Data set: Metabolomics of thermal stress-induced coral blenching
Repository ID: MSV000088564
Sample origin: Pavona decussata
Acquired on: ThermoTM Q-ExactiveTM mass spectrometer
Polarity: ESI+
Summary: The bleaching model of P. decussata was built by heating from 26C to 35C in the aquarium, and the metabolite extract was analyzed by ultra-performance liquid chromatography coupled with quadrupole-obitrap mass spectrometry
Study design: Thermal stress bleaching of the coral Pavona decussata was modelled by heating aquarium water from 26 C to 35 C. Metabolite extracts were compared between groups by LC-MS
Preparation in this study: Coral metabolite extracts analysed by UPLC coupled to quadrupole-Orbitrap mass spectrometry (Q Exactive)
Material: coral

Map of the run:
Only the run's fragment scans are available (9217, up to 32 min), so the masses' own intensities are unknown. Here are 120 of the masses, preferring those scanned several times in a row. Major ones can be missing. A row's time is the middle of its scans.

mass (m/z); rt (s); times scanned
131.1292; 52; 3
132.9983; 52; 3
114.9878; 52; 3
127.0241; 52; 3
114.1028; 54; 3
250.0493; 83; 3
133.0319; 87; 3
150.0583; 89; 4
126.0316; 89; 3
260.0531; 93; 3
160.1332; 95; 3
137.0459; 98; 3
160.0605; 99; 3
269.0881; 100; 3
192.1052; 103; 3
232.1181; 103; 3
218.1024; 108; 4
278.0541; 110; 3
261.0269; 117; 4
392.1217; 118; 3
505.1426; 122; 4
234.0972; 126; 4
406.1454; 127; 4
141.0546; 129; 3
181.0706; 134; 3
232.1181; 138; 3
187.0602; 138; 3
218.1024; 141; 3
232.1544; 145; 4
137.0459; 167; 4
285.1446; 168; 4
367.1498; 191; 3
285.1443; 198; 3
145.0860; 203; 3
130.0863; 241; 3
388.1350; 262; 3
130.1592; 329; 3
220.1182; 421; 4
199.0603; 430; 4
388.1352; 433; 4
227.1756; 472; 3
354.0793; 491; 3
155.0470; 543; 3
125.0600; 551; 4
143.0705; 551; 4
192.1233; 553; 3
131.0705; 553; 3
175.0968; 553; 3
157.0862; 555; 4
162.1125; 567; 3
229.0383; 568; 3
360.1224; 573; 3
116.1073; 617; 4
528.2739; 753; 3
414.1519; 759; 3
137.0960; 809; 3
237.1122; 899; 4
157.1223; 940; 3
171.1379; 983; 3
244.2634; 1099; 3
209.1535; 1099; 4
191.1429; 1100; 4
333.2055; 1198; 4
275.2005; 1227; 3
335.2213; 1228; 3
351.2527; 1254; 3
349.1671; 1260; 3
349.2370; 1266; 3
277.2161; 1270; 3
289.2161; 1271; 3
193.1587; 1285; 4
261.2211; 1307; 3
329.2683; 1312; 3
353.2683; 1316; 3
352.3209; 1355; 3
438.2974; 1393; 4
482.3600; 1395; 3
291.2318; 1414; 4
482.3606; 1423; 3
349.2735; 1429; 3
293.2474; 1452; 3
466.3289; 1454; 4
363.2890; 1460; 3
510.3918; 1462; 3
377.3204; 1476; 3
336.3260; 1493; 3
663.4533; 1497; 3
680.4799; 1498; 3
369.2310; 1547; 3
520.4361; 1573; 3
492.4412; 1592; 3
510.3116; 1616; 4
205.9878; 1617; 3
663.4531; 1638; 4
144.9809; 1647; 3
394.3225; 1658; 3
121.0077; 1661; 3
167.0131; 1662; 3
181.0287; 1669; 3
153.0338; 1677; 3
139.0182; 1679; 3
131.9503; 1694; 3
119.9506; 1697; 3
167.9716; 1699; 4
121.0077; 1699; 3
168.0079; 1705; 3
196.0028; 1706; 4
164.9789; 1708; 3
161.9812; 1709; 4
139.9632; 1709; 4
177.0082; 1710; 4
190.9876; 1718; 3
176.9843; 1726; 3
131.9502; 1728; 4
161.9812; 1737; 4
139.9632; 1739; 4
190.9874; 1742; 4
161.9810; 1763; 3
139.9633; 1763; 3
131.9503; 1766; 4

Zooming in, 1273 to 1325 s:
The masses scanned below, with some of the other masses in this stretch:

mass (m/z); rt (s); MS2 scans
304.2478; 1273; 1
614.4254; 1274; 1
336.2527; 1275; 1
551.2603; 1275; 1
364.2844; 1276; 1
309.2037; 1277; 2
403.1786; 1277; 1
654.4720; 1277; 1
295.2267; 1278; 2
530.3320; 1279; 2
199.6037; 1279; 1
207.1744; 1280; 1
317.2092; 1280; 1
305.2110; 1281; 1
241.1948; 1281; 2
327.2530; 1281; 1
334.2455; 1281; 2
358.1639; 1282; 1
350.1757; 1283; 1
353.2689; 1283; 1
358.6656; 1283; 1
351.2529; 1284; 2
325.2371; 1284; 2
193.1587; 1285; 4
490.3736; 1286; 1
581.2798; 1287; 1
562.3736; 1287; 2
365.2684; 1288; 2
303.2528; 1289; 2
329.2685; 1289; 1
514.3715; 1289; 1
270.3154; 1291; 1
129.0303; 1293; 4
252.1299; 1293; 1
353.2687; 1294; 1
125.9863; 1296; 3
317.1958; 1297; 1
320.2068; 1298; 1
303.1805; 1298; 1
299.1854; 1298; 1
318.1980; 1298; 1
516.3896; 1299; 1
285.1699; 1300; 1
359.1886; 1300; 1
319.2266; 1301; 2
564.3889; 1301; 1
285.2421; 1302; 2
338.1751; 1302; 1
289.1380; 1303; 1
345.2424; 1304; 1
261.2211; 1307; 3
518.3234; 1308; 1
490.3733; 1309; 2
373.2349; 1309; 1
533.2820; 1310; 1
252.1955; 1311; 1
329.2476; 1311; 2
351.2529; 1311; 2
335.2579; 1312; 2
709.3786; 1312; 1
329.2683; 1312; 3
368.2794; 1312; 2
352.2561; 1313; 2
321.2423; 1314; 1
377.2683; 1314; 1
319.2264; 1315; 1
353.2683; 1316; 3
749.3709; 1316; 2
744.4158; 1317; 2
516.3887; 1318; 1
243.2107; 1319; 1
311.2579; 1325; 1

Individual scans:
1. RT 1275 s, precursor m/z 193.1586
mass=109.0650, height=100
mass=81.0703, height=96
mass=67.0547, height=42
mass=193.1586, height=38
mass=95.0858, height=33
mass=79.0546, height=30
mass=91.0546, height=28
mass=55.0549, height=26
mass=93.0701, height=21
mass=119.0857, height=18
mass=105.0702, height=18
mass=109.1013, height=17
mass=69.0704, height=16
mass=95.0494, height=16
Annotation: The ion is C13H21O+. Confidence 1.00.
Annotated peaks:
- 193.1586: C13H21O+ precursor
- 119.0857: C9H11+ loss of C4H10O
- 109.1013: C8H13+ loss of C5H8O
- 109.0650: C7H9O+ loss of C6H12
- 105.0702: C8H9+ loss of C5H12O
- 95.0858: C7H11+ loss of C6H10O
- 95.0494: C6H7O+ loss of C7H14
- 93.0701: C7H9+
- 91.0546: C7H7+
- 81.0703: C6H9+
- 79.0546: C6H7+
- 69.0704: C5H9+
- 67.0547: C5H7+
- 55.0549: C4H7+

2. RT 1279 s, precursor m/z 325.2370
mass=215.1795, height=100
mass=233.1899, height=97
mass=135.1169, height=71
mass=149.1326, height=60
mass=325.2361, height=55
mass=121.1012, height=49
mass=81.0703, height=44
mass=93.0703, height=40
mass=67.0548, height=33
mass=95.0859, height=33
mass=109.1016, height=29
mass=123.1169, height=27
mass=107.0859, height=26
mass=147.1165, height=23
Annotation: Level 3: related to MG 18:3, with -C2H4 (-28.0313 Da). 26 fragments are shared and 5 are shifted. Formula C19H32O4, [M+H]+. The link is tentative.
Annotated peaks:
- 325.2361: C19H33O4+ precursor
- 233.1899: C16H25O+ loss of C3H8O3
- 215.1795: C16H23+
- 149.1326: C11H17+
- 147.1165: C11H15+
- 135.1169: C10H15+
- 123.1169: C9H15+
- 121.1012: C9H13+
- 109.1016: C8H13+
- 107.0859: C8H11+
- 95.0859: C7H11+
- 93.0703: C7H9+
- 81.0703: C6H9+
- 67.0548: C5H7+

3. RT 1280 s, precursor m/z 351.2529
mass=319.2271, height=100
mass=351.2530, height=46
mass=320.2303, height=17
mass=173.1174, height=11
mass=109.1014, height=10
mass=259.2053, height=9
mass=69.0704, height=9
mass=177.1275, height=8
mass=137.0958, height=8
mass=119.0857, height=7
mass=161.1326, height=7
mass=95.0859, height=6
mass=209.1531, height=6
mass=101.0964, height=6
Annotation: The ion is C21H35O4+. Confidence 1.00.
Annotated peaks:
- 351.2530: C21H35O4+ precursor
- 319.2271: C20H31O3+ loss of CH4O
- 259.2053: C18H27O+ loss of C3H8O3
- 177.1275: C12H17O+
- 173.1174: C9H17O3+
- 161.1326: C12H17+
- 137.0958: C9H13O+
- 119.0857: C9H11+
- 109.1014: C8H13+
- 101.0964: C6H13O+
- 95.0859: C7H11+
- 69.0704: C5H9+

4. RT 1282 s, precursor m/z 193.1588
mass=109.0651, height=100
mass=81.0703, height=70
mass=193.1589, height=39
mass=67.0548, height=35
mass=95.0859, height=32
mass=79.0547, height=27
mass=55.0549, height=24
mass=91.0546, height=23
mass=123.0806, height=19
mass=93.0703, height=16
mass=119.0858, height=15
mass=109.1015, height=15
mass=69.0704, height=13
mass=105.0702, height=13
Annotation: The ion is C13H21O+. Confidence 1.00.
Annotated peaks:
- 193.1589: C13H21O+ precursor
- 123.0806: C8H11O+ loss of C5H10
- 119.0858: C9H11+ loss of C4H10O
- 109.1015: C8H13+ loss of C5H8O
- 109.0651: C7H9O+ loss of C6H12
- 105.0702: C8H9+ loss of C5H12O
- 95.0859: C7H11+ loss of C6H10O
- 93.0703: C7H9+
- 91.0546: C7H7+
- 81.0703: C6H9+
- 79.0547: C6H7+
- 69.0704: C5H9+
- 67.0548: C5H7+
- 55.0549: C4H7+

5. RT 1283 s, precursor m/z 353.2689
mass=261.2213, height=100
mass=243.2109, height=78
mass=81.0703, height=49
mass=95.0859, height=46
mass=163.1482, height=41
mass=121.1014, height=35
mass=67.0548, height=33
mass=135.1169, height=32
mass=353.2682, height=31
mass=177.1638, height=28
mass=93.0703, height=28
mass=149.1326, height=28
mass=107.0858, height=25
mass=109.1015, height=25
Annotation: The ion is C21H37O4+. Confidence 1.00.
Annotated peaks:
- 353.2682: C21H37O4+ precursor
- 261.2213: C18H29O+ loss of C3H8O3
- 243.2109: C18H27+
- 177.1638: C13H21+
- 163.1482: C12H19+
- 149.1326: C11H17+
- 135.1169: C10H15+
- 121.1014: C9H13+
- 109.1015: C8H13+
- 107.0858: C8H11+
- 95.0859: C7H11+
- 93.0703: C7H9+
- 81.0703: C6H9+
- 67.0548: C5H7+

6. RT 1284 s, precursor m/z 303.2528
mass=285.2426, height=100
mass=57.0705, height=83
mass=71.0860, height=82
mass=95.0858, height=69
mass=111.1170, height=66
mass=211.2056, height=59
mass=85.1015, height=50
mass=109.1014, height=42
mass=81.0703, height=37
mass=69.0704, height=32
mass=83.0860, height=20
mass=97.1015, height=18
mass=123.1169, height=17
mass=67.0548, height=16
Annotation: Lipid MG 14:0 (C17H34O4, [M+H]+), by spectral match. Class: monoacylglycerol.
Annotated peaks:
- 285.2426: C17H33O3+ loss of H2O
- 211.2056: C14H27O+ loss of C3H8O3
- 123.1169: C9H15+
- 111.1170: C8H15+
- 109.1014: C8H13+
- 97.1015: C7H13+
- 95.0858: C7H11+
- 85.1015: C6H13+
- 83.0860: C6H11+
- 81.0703: C6H9+
- 71.0860: C5H11+
- 69.0704: C5H9+
- 67.0548: C5H7+
- 57.0705: C4H9+

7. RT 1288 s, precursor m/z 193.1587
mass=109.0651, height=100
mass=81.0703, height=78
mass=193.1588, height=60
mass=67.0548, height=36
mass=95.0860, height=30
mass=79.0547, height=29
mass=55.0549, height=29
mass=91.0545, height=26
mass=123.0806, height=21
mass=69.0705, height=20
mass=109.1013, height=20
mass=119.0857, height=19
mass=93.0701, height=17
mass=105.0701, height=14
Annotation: The ion is C13H21O+. Confidence 1.00.
Annotated peaks:
- 193.1588: C13H21O+ precursor
- 123.0806: C8H11O+ loss of C5H10
- 119.0857: C9H11+ loss of C4H10O
- 109.1013: C8H13+ loss of C5H8O
- 109.0651: C7H9O+ loss of C6H12
- 105.0701: C8H9+ loss of C5H12O
- 95.0860: C7H11+ loss of C6H10O
- 93.0701: C7H9+
- 91.0545: C7H7+
- 81.0703: C6H9+
- 79.0547: C6H7+
- 69.0705: C5H9+
- 67.0548: C5H7+
- 55.0549: C4H7+

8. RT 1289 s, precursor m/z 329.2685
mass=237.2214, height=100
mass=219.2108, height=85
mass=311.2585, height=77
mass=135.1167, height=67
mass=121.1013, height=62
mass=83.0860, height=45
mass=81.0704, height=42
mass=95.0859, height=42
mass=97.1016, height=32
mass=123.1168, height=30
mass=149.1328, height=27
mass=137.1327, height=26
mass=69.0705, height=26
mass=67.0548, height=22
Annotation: The ion is C19H37O4+. Confidence 1.00.
Annotated peaks:
- 311.2585: C19H35O3+ loss of H2O
- 237.2214: C16H29O+ loss of C3H8O3
- 219.2108: C16H27+
- 149.1328: C11H17+
- 137.1327: C10H17+
- 135.1167: C10H15+
- 123.1168: C9H15+
- 121.1013: C9H13+
- 97.1016: C7H13+
- 95.0859: C7H11+
- 83.0860: C6H11+
- 81.0704: C6H9+
- 69.0705: C5H9+
- 67.0548: C5H7+

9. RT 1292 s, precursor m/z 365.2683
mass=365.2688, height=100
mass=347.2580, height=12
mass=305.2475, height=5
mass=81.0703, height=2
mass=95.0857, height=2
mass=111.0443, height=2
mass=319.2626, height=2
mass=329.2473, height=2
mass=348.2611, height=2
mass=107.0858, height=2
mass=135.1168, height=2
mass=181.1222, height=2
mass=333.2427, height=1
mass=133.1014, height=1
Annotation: The ion is C22H37O4+. Confidence 0.98.
Annotated peaks:
- 365.2688: C22H37O4+ precursor
- 347.2580: C22H35O3+ loss of H2O
- 333.2427: C21H33O3+ loss of CH4O
- 329.2473: C22H33O2+ loss of 2 H2O
- 319.2626: C21H35O2+ loss of CH2O2
- 305.2475: C20H33O2+ loss of C2H4O2
- 181.1222: C11H17O2+
- 135.1168: C10H15+
- 133.1014: C10H13+
- 111.0443: C6H7O2+
- 107.0858: C8H11+
- 95.0857: C7H11+
- 81.0703: C6H9+

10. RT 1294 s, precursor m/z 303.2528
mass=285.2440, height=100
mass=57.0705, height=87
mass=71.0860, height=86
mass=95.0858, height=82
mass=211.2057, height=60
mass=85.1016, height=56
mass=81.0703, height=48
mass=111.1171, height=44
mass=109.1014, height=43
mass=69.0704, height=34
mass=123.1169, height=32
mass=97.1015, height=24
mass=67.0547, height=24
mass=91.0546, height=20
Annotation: Lipid MG 14:0 (C17H34O4, [M+H]+), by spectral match.
Annotated peaks:
- 285.2440: C17H33O3+ loss of H2O
- 211.2057: C14H27O+ loss of C3H8O3
- 123.1169: C9H15+
- 111.1171: C8H15+
- 109.1014: C8H13+
- 97.1015: C7H13+
- 95.0858: C7H11+
- 85.1016: C6H13+
- 81.0703: C6H9+
- 71.0860: C5H11+
- 69.0704: C5H9+
- 67.0547: C5H7+
- 57.0705: C4H9+

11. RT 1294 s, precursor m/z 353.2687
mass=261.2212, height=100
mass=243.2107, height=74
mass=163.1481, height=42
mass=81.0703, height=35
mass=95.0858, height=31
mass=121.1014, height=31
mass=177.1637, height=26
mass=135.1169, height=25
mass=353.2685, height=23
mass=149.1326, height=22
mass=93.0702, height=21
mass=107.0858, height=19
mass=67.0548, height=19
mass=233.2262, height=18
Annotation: The ion is C21H37O4+. Confidence 1.00. Class: Fatty Acyls.
Annotated peaks:
- 353.2685: C21H37O4+ precursor
- 261.2212: C18H29O+ loss of C3H8O3
- 243.2107: C18H27+
- 233.2262: C17H29+
- 177.1637: C13H21+
- 163.1481: C12H19+
- 149.1326: C11H17+
- 135.1169: C10H15+
- 121.1014: C9H13+
- 107.0858: C8H11+
- 95.0858: C7H11+
- 93.0702: C7H9+
- 81.0703: C6H9+
- 67.0548: C5H7+

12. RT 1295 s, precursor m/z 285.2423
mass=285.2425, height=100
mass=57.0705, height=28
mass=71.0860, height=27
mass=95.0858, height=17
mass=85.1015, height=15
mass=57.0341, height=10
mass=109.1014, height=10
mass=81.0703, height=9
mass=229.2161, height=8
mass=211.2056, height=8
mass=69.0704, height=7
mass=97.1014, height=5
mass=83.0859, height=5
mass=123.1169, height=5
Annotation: The ion is C17H33O3+. Confidence 1.00.
Annotated peaks:
- 285.2425: C17H33O3+ precursor
- 229.2161: C14H29O2+ loss of C3H4O
- 211.2056: C14H27O+ loss of C3H6O2
- 123.1169: C9H15+
- 109.1014: C8H13+
- 97.1014: C7H13+
- 95.0858: C7H11+
- 85.1015: C6H13+
- 83.0859: C6H11+
- 81.0703: C6H9+
- 71.0860: C5H11+
- 69.0704: C5H9+
- 57.0705: C4H9+
- 57.0341: C3H5O+

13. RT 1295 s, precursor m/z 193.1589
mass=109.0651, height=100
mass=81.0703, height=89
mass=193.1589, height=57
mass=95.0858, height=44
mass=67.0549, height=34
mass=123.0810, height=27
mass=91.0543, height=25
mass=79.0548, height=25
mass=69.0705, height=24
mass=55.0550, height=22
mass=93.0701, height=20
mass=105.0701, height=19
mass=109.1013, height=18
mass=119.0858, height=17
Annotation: The ion is C13H21O+. Confidence 1.00.
Annotated peaks:
- 193.1589: C13H21O+ precursor
- 123.0810: C8H11O+ loss of C5H10
- 119.0858: C9H11+ loss of C4H10O
- 109.1013: C8H13+ loss of C5H8O
- 109.0651: C7H9O+ loss of C6H12
- 105.0701: C8H9+ loss of C5H12O
- 95.0858: C7H11+ loss of C6H10O
- 93.0701: C7H9+
- 91.0543: C7H7+
- 81.0703: C6H9+
- 79.0548: C6H7+
- 69.0705: C5H9+
- 67.0549: C5H7+
- 55.0550: C4H7+

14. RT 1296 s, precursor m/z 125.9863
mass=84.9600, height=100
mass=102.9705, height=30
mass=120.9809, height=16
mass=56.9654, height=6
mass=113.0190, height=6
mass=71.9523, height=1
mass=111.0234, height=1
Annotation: Reads as calcium adduct ion (CaC3H4NO2+). Confidence 0.65.

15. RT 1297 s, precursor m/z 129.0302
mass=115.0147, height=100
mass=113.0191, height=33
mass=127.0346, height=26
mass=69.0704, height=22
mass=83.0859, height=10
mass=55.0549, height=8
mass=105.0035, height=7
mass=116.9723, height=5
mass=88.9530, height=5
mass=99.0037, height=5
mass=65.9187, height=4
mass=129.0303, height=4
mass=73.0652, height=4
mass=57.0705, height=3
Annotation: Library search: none. No confident formula.

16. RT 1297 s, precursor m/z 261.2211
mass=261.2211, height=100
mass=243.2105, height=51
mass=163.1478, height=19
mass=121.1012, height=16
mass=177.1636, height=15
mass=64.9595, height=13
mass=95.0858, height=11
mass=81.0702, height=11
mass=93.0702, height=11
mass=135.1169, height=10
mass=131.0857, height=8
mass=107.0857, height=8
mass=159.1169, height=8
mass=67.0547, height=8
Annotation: The ion is C18H29O+. Confidence 1.00.
Annotated peaks:
- 261.2211: C18H29O+ precursor
- 243.2105: C18H27+ loss of H2O
- 177.1636: C13H21+ loss of C5H8O
- 163.1478: C12H19+ loss of C6H10O
- 159.1169: C12H15+
- 135.1169: C10H15+
- 131.0857: C10H11+
- 121.1012: C9H13+
- 107.0857: C8H11+
- 95.0858: C7H11+
- 93.0702: C7H9+
- 81.0702: C6H9+
- 67.0547: C5H7+

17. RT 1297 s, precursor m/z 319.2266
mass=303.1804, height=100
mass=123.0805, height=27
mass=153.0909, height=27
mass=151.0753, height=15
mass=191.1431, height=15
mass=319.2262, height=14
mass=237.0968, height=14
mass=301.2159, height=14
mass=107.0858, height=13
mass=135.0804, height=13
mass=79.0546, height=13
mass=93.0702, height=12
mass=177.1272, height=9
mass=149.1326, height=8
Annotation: The ion is C20H31O3+. Confidence 1.00.
Annotated peaks:
- 319.2262: C20H31O3+ precursor
- 301.2159: C20H29O2+ loss of H2O
- 191.1431: C13H19O+
- 177.1272: C12H17O+
- 153.0909: C9H13O2+
- 151.0753: C9H11O2+
- 149.1326: C11H17+
- 135.0804: C9H11O+
- 123.0805: C8H11O+
- 107.0858: C8H11+
- 93.0702: C7H9+
- 79.0546: C6H7+

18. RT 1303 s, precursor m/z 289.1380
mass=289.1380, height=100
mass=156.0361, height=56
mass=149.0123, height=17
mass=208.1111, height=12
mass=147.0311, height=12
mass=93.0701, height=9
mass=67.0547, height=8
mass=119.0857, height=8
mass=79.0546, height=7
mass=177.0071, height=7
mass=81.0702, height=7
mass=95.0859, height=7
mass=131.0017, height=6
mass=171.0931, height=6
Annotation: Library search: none. No confident formula. Low-mass fragments fit 119.0857 C9H11+, 95.0859 C7H11+, 93.0701 C7H9+, 81.0702 C6H9+, 79.0546 C6H7+, 67.0547 C5H7+.

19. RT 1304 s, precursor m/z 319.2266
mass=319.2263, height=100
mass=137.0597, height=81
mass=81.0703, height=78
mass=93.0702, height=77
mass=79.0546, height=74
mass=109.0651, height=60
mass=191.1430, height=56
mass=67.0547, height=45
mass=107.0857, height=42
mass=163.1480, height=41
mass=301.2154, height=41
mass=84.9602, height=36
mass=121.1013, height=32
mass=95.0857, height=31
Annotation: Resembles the [M+H-H2O]+ spectrum of FA 18:3;O (m/z 277.2162); the precursor differs by +C2H2O. (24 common, 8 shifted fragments) Ion formula C20H31O3+. The link is tentative.
Annotated peaks:
- 319.2263: C20H31O3+ precursor
- 191.1430: C13H19O+
- 163.1480: C12H19+
- 137.0597: C8H9O2+
- 121.1013: C9H13+
- 109.0651: C7H9O+
- 107.0857: C8H11+
- 95.0857: C7H11+
- 93.0702: C7H9+
- 81.0703: C6H9+
- 79.0546: C6H7+
- 67.0547: C5H7+

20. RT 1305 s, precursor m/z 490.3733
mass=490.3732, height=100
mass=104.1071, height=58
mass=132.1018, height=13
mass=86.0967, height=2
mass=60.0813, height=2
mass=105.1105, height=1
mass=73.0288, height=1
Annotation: [M+H]+ of C26H51NO7; probably LDGCC 16:0, CCCCCCCCCCCCCCCC(=O)OCC(O)COC(OCC[N+](C)(C)C)C(=O)[O-] or a near isomer. Confidence 0.84.
Annotated peaks:
- 490.3732: C26H52NO7+ precursor
- 132.1018: C6H14NO2+
- 104.1071: C5H14NO+

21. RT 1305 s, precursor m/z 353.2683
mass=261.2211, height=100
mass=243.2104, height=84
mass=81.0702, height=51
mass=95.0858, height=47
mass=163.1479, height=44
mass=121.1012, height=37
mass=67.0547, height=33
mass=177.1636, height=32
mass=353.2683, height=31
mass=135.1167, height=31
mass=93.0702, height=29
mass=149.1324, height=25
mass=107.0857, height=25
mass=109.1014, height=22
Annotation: The ion is C21H37O4+. Confidence 1.00. Class: Fatty Acyls.
Annotated peaks:
- 353.2683: C21H37O4+ precursor
- 261.2211: C18H29O+ loss of C3H8O3
- 243.2104: C18H27+
- 177.1636: C13H21+
- 163.1479: C12H19+
- 149.1324: C11H17+
- 135.1167: C10H15+
- 121.1012: C9H13+
- 109.1014: C8H13+
- 107.0857: C8H11+
- 95.0858: C7H11+
- 93.0702: C7H9+
- 81.0702: C6H9+
- 67.0547: C5H7+

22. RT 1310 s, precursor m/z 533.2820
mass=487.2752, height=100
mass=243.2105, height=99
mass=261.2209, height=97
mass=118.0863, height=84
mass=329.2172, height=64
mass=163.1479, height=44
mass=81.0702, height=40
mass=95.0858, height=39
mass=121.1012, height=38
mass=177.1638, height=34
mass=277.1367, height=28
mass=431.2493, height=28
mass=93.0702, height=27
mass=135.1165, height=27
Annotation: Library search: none. No confident formula. Low-mass fragments fit 163.1479 C12H19+, 135.1165 C10H15+, 121.1012 C9H13+, 118.0863 C5H12NO2+, 95.0858 C7H11+, 93.0702 C7H9+, 81.0702 C6H9+.

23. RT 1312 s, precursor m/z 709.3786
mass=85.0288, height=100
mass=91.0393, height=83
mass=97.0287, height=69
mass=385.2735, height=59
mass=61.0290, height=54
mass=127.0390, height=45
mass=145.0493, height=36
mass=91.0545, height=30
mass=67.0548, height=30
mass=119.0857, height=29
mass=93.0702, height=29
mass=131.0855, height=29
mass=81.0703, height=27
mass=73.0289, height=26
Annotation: Ion formula probably C37H57O13+. Confidence 0.76.
Annotated peaks:
- 385.2735: C25H37O3+
- 145.0493: C6H9O4+
- 131.0855: C10H11+
- 127.0390: C6H7O3+
- 119.0857: C9H11+
- 97.0287: C5H5O2+
- 93.0702: C7H9+
- 91.0545: C7H7+
- 91.0393: C3H7O3+
- 85.0288: C4H5O2+
- 81.0703: C6H9+
- 73.0289: C3H5O2+
- 67.0548: C5H7+
- 61.0290: C2H5O2+

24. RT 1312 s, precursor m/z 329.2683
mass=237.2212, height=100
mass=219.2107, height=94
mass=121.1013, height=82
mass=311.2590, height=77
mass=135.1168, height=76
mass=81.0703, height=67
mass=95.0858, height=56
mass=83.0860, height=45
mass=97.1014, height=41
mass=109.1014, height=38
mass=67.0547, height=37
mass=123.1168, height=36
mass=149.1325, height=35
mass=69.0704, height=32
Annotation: The ion is C19H37O4+. Confidence 1.00. Class: Glycerolipids.
Annotated peaks:
- 311.2590: C19H35O3+ loss of H2O
- 237.2212: C16H29O+ loss of C3H8O3
- 219.2107: C16H27+
- 149.1325: C11H17+
- 135.1168: C10H15+
- 123.1168: C9H15+
- 121.1013: C9H13+
- 109.1014: C8H13+
- 97.1014: C7H13+
- 95.0858: C7H11+
- 83.0860: C6H11+
- 81.0703: C6H9+
- 69.0704: C5H9+
- 67.0547: C5H7+

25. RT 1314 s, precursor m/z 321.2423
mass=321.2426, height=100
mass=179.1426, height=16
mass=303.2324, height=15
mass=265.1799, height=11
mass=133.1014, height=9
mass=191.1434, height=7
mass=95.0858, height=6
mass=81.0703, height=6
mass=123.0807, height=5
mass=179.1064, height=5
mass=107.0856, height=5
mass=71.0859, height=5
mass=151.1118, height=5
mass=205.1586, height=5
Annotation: The ion is C20H33O3+. Confidence 1.00.
Annotated peaks:
- 321.2426: C20H33O3+ precursor
- 303.2324: C20H31O2+ loss of H2O
- 265.1799: C16H25O3+ loss of C4H8
- 205.1586: C14H21O+
- 191.1434: C13H19O+
- 179.1426: C12H19O+
- 179.1064: C11H15O2+
- 151.1118: C10H15O+
- 133.1014: C10H13+
- 123.0807: C8H11O+
- 107.0856: C8H11+
- 95.0858: C7H11+
- 81.0703: C6H9+
- 71.0859: C5H11+

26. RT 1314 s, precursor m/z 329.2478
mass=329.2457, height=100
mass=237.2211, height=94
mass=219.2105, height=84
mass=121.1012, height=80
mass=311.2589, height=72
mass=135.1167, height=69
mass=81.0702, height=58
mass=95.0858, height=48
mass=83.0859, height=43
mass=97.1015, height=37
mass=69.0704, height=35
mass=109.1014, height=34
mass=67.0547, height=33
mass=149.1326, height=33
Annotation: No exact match. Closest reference: MG 16:1 ([M+H-H2O]+ 311.2581), shifted by +17.9906 (+F -H). (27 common, 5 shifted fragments) Ion formula C19H34FO3+. The formula is firmer than the structure.
Annotated peaks:
- 329.2457: C19H34FO3+ precursor
- 237.2211: C16H29O+ loss of C3H5FO2
- 219.2105: C16H27+
- 149.1326: C11H17+
- 135.1167: C10H15+
- 121.1012: C9H13+
- 109.1014: C8H13+
- 97.1015: C7H13+
- 95.0858: C7H11+
- 83.0859: C6H11+
- 81.0702: C6H9+
- 69.0704: C5H9+
- 67.0547: C5H7+

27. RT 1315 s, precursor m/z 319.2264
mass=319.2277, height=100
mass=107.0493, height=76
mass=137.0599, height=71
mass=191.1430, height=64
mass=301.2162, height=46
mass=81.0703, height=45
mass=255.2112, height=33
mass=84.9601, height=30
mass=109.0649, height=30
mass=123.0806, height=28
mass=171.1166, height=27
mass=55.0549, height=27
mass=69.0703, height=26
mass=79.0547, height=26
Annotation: The ion is C20H31O3+. Confidence 1.00.
Annotated peaks:
- 319.2277: C20H31O3+ precursor
- 301.2162: C20H29O2+ loss of H2O
- 255.2112: C19H27+ loss of CH2O2 + H2O
- 191.1430: C13H19O+
- 171.1166: C13H15+
- 137.0599: C8H9O2+
- 123.0806: C8H11O+
- 109.0649: C7H9O+
- 107.0493: C7H7O+
- 81.0703: C6H9+
- 79.0547: C6H7+
- 69.0703: C5H9+
- 55.0549: C4H7+

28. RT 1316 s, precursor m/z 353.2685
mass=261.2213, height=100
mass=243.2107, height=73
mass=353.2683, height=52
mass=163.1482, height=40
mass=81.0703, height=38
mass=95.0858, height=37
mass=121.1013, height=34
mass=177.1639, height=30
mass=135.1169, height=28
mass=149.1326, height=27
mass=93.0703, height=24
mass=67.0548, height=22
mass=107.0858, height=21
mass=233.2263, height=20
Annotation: The ion is C21H37O4+. Confidence 1.00. Class: Fatty Acyls.
Annotated peaks:
- 353.2683: C21H37O4+ precursor
- 261.2213: C18H29O+ loss of C3H8O3
- 243.2107: C18H27+
- 233.2263: C17H29+
- 177.1639: C13H21+
- 163.1482: C12H19+
- 149.1326: C11H17+
- 135.1169: C10H15+
- 121.1013: C9H13+
- 107.0858: C8H11+
- 95.0858: C7H11+
- 93.0703: C7H9+
- 81.0703: C6H9+
- 67.0548: C5H7+

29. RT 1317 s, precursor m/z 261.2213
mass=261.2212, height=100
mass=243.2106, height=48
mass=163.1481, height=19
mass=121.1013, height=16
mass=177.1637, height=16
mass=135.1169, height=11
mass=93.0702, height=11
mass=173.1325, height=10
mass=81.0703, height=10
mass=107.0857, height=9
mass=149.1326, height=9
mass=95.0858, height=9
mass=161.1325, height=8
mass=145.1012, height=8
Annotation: The ion is C18H29O+. Confidence 1.00. Class: Fatty Acyls.
Annotated peaks:
- 261.2212: C18H29O+ precursor
- 243.2106: C18H27+ loss of H2O
- 177.1637: C13H21+ loss of C5H8O
- 173.1325: C13H17+ loss of C5H12O
- 163.1481: C12H19+ loss of C6H10O
- 161.1325: C12H17+
- 149.1326: C11H17+
- 145.1012: C11H13+
- 135.1169: C10H15+
- 121.1013: C9H13+
- 107.0857: C8H11+
- 95.0858: C7H11+
- 93.0702: C7H9+
- 81.0703: C6H9+

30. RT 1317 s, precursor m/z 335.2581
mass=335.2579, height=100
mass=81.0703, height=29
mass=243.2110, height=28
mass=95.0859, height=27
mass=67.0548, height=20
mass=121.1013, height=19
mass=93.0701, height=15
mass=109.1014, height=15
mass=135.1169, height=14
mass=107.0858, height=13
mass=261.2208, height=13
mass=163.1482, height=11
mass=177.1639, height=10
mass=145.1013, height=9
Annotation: The ion is C21H35O3+. Confidence 1.00.
Annotated peaks:
- 335.2579: C21H35O3+ precursor
- 243.2110: C18H27+ loss of C3H8O3
- 177.1639: C13H21+
- 163.1482: C12H19+
- 145.1013: C11H13+
- 135.1169: C10H15+
- 121.1013: C9H13+
- 109.1014: C8H13+
- 107.0858: C8H11+
- 95.0859: C7H11+
- 93.0701: C7H9+
- 81.0703: C6H9+
- 67.0548: C5H7+

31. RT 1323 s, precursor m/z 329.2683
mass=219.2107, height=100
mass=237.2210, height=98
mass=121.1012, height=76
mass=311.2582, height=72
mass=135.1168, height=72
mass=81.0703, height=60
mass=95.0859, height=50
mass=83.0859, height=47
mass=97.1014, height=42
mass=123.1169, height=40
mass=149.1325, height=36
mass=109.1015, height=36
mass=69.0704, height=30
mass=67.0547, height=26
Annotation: Probably MG 16:1, C19H36O4, as [M+H]+. Confidence 0.75.
Annotated peaks:
- 311.2582: C19H35O3+ loss of H2O
- 237.2210: C16H29O+ loss of C3H8O3
- 219.2107: C16H27+
- 149.1325: C11H17+
- 135.1168: C10H15+
- 123.1169: C9H15+
- 121.1012: C9H13+
- 109.1015: C8H13+
- 97.1014: C7H13+
- 95.0859: C7H11+
- 83.0859: C6H11+
- 81.0703: C6H9+
- 69.0704: C5H9+
- 67.0547: C5H7+

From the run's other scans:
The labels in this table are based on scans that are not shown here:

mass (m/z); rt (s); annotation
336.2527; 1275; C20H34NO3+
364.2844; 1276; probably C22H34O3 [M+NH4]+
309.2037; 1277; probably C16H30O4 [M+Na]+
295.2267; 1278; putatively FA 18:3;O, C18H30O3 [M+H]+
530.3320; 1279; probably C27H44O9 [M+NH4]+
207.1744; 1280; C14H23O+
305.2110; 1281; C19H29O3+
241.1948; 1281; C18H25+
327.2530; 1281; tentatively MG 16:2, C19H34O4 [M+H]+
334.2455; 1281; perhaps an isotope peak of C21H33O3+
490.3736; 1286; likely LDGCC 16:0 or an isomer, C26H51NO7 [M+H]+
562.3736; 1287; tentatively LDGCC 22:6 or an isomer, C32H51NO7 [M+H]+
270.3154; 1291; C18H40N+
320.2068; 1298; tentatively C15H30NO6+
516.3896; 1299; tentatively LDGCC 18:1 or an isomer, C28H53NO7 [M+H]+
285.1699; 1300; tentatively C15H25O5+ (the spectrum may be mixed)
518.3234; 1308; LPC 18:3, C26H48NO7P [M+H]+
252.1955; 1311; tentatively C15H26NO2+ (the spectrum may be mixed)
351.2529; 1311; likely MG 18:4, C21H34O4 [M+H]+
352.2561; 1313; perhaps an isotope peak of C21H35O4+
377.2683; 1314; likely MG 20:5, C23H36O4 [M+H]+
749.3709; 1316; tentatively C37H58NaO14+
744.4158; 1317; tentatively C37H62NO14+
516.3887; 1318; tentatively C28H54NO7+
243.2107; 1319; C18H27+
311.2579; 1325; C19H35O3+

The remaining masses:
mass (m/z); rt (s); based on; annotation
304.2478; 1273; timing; probably [M+NH4]+ of the molecule that gives 309.2037 (C16H30O4)
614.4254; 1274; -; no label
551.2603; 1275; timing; probably [M+K]+ of the molecule that gives 530.3320 (C27H44O9)
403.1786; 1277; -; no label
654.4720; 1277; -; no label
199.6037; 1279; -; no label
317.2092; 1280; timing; probably [M+Na]+ of the molecule that gives 295.2267 (putatively FA 18:3;O)
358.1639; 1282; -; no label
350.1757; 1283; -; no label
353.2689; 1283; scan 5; C21H37O4+
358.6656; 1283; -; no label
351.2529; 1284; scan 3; C21H35O4+
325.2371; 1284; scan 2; probably C19H32O4 [M+H]+
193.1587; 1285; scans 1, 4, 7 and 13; C13H21O+
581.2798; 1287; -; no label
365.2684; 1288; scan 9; C22H37O4+
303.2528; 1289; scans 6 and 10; putatively MG 14:0, C17H34O4 [M+H]+
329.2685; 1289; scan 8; C19H37O4+
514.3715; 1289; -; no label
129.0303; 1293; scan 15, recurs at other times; no label (perhaps background, or a peak's tail)
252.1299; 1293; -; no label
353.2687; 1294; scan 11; C21H37O4+
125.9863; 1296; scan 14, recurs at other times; probably a calcium adduct ion (perhaps background, or a peak's tail)
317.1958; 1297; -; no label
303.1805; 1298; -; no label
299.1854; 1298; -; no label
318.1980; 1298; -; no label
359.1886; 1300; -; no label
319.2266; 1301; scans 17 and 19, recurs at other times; C20H31O3+ (perhaps background, or a peak's tail)
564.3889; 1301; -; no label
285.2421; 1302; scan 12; C17H33O3+
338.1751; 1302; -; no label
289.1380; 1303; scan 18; no label
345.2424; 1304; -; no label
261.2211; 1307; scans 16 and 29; C18H29O+
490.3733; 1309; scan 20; likely LDGCC 16:0 or an isomer, C26H51NO7 [M+H]+
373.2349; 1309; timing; probably [M+Na]+ of the molecule that gives 351.2529 (likely MG 18:4)
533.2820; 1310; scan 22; no label
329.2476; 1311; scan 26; C19H34FO3+
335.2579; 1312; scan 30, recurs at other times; C21H35O3+ (perhaps background, or a peak's tail)
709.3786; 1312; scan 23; tentatively C37H57O13+
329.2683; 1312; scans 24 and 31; likely MG 16:1, C19H36O4 [M+H]+
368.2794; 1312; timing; probably [M+NH4]+ of the molecule that gives 351.2529 (likely MG 18:4)
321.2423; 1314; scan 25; C20H33O3+
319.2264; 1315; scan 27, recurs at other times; C20H31O3+ (perhaps background, or a peak's tail)
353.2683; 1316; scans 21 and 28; C21H37O4+

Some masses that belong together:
- At 1277 s, 2 masses probably come from one molecule, C16H30O4: 309.2037 [M+Na]+ and 304.2478 [M+NH4]+.
- At 1278 s, 2 masses probably come from one molecule, putatively FA 18:3;O (C18H30O3): 295.2267 [M+H]+ and 317.2092 [M+Na]+.
- At 1279 s, 2 masses probably come from one molecule, C27H44O9: 530.3320 [M+NH4]+ and 551.2603 [M+K]+.
- At 1311 s, 3 masses probably come from one molecule, likely MG 18:4 (C21H34O4): 351.2529 [M+H]+, 373.2349 [M+Na]+ and 368.2794 [M+NH4]+.